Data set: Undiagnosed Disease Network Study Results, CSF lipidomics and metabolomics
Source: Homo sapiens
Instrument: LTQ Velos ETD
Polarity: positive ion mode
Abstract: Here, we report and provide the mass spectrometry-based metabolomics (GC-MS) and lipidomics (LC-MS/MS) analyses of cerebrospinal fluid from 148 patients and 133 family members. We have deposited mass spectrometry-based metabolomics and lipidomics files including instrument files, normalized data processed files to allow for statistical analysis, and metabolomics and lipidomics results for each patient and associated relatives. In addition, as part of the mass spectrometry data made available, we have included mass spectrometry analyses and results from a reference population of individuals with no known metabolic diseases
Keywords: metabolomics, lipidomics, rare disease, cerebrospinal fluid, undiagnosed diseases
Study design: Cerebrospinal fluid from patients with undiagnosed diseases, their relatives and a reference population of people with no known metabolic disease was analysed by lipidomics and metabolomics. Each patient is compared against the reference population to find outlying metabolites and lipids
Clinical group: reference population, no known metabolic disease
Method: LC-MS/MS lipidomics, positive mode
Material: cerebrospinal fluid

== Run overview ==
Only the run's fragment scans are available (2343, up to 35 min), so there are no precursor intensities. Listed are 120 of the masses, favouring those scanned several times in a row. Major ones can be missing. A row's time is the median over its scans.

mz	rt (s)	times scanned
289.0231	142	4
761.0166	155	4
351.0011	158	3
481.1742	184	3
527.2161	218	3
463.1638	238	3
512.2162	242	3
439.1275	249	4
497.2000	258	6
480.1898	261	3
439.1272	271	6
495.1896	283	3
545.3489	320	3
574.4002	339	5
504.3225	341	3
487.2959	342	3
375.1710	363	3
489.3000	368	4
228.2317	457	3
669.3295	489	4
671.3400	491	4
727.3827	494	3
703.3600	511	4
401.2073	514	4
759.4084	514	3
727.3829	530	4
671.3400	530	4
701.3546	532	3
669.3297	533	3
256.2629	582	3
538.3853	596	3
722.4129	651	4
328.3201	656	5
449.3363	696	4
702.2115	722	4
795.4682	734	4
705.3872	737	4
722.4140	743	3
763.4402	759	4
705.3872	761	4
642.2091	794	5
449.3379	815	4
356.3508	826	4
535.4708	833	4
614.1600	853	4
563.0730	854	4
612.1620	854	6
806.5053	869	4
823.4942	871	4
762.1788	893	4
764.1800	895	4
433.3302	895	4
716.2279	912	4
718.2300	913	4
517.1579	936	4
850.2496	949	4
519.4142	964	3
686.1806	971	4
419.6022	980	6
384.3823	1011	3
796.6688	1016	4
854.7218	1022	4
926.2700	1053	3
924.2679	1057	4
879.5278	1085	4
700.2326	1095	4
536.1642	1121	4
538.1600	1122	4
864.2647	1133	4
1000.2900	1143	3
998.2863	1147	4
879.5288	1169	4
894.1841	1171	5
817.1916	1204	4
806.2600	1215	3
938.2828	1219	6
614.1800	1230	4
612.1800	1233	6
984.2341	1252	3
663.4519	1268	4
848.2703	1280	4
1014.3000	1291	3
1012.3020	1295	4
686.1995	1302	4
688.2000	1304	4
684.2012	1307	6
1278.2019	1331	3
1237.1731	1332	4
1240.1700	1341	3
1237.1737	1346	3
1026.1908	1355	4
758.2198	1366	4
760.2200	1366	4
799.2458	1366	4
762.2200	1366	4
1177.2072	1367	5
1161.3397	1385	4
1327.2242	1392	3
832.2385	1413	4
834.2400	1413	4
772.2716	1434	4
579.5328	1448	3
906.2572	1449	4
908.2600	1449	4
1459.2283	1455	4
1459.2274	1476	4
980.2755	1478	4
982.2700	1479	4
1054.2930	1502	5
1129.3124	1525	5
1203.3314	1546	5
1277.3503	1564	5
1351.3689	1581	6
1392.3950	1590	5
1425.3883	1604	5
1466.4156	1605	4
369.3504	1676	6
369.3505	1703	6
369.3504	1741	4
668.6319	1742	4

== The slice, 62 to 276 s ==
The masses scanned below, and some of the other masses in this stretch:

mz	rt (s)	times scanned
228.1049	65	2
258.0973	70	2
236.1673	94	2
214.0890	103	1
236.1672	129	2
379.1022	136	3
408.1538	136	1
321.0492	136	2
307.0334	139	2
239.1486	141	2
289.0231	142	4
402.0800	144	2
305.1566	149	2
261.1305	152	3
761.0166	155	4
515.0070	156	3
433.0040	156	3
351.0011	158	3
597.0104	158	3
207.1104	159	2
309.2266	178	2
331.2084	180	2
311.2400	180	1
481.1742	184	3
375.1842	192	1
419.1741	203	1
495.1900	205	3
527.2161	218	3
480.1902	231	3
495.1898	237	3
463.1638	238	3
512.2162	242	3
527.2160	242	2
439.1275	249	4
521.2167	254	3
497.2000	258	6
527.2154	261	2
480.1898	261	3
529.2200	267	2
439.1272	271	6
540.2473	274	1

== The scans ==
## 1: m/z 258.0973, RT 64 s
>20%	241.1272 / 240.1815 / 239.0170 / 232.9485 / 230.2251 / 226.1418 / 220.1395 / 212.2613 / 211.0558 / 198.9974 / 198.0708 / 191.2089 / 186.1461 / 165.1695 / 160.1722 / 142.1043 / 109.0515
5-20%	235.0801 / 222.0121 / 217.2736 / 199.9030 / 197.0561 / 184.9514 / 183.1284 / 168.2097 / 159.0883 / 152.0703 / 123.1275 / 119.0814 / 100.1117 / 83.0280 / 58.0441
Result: Low-mass fragments fit 152.0703 C8H10NO2+, 119.0814 C4H11N2O2+, 100.1117 C6H14N+.

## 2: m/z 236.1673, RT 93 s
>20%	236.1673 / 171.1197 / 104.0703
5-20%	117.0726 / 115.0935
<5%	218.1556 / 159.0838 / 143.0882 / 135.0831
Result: Candidate ion formulas, none certain: C11H26NO2S+ 0.88. Top candidate: [M+H]+ of C11H25NO2S. If C11H26NO2S+: fragment formulas: 171.1197 C10H19S+, 143.0882 C8H15S+, 117.0726 C6H13S+, 104.0703 C4H10NO2+.

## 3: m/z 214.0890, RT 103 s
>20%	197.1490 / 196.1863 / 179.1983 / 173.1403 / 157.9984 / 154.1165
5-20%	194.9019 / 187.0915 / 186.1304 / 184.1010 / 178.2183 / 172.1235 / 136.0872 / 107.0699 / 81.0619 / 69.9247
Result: Low-mass fragments fit 136.0872 C7H10N3+.

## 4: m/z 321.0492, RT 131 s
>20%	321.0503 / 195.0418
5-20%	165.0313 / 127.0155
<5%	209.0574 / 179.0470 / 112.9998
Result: Candidate ion formulas, none certain: C8H19O9P2+ 0.69; C14H15ClNaO5+ 0.16. Top candidate: [M+H]+ of C8H18O9P2. If C8H19O9P2+: assigned ions: 195.0418 C6H12O5P+, 179.0470 C6H12O4P+, 165.0313 C5H10O4P+, 127.0155 C2H8O4P+.

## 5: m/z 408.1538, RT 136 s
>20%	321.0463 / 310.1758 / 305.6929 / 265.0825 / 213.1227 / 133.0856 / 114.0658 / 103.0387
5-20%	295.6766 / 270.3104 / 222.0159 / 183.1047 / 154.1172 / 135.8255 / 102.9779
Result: Low-mass fragments fit 133.0856 C6H13O3+, 114.0658 C4H8N3O+, 103.0387 C4H7O3+.

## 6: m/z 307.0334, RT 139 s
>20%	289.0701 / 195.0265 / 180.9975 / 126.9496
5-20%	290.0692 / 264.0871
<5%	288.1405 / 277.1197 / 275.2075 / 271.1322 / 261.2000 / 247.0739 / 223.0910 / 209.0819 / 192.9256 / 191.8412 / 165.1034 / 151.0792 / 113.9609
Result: Ion formula probably C7H17O9P2+. Another ion of the same compound would help confirm this.

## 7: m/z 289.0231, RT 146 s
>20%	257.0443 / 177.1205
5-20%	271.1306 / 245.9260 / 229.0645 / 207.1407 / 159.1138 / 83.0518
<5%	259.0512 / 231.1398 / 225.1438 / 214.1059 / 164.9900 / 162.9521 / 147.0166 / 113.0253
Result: The ion is C7H15O8P2+. A better scan would help confirm this.

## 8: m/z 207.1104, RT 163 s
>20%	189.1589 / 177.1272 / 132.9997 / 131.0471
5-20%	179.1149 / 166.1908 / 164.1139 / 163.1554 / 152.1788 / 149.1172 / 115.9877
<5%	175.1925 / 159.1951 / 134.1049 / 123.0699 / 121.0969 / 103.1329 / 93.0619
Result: Low-mass fragments fit 149.1172 C7H17O3+.

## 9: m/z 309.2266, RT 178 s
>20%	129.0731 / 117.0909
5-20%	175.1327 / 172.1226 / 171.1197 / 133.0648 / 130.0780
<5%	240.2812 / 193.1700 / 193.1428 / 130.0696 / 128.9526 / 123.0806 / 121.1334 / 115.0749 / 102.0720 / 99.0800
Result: Likely formula C15H32O6 ([M+H]+, ion C15H33O6+). Confidence 0.91. Class: Organooxygen compounds.
Chance of each structure for C15H32O6 [M+H]+: PPG (5), CC(O)COC(C)COC(C)COC(C)COC(C)CO 0.08 | OCCCOCCCOCCCOCCCOCCCO 0.07 | none of these 0.85
Peak assignments: 193.1428: C9H21O4+ | 175.1327: C9H19O3+ | 133.0648: C9H9O+ | 117.0909: C6H13O2+

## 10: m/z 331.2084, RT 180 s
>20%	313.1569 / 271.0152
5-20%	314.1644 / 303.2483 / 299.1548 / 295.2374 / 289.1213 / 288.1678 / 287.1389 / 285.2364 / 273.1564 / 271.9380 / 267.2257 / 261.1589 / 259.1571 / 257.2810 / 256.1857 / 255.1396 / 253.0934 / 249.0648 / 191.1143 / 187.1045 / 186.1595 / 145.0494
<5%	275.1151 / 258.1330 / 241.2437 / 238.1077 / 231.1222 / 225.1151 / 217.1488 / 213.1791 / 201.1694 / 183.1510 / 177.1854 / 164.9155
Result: Appears at about the same time as scan 9, and the two masses fit one molecule, C15H32O6, as [M+H]+ there and [M+Na]+ here. That would make the ion C15H32NaO6+.

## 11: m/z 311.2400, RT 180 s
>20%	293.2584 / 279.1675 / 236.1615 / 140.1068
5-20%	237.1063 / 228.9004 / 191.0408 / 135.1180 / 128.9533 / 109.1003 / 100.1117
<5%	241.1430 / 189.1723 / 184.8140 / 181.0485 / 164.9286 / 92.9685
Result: Low-mass fragments fit 100.1117 C6H14N+.

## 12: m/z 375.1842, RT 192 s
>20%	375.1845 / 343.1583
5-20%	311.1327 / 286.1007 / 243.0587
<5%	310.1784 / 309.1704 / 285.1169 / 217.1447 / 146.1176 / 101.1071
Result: Mass differences fit CH4O to 343.1583. Candidate ion formulas, none certain: C19H27N4O2S+ 0.37.

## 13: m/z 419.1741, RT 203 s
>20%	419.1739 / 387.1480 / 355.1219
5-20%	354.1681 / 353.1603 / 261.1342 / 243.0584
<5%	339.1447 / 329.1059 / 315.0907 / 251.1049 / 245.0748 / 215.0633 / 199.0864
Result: Mass differences fit CH4O to 387.1480. Candidate ion formulas, none certain: C20H27N4O4S+ 0.25.

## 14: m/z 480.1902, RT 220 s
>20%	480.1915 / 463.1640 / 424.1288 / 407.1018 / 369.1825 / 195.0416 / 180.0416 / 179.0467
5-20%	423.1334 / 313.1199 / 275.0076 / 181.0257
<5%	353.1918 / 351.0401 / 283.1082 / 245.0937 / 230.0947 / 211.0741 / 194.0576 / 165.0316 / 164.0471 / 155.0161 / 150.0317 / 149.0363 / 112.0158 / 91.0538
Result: Mass differences fit NH3 to 463.1640, C4H8 to 424.1288.

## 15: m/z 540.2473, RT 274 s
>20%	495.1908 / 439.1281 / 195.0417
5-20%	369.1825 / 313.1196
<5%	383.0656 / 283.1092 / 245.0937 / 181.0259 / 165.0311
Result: Mass differences fit C2H7N to 495.1908. Candidate ion formulas, none certain: C25H44KNO7P+ 0.46.

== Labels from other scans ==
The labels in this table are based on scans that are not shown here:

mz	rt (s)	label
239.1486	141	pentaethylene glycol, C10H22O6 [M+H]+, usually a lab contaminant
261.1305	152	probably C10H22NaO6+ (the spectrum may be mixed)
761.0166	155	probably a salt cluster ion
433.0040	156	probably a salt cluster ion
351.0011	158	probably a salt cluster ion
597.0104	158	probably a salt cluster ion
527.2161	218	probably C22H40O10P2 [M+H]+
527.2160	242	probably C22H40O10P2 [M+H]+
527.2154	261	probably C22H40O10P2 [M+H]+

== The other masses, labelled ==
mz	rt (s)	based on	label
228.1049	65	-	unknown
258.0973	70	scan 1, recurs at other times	unknown (perhaps background, or a peak's tail)
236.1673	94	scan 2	unknown
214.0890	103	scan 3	unknown
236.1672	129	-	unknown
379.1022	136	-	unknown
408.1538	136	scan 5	unknown
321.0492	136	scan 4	unknown
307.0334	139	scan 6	tentatively C7H17O9P2+
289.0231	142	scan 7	probably C7H15O8P2+
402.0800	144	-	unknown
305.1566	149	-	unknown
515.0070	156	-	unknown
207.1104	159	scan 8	unknown
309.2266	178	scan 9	probably C15H32O6 [M+H]+
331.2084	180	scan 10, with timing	probably [M+Na]+ of the molecule that gives 309.2266 (C15H32O6)
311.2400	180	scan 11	unknown
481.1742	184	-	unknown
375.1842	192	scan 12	unknown
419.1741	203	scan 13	unknown
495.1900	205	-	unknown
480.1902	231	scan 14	unknown
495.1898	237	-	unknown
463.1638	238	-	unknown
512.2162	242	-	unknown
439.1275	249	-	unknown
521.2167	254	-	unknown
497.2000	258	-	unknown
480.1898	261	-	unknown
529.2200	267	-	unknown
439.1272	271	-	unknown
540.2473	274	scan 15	unknown

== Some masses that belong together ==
- At 178 s, 2 masses probably come from one molecule, C15H32O6: 309.2266 [M+H]+ and 331.2084 [M+Na]+.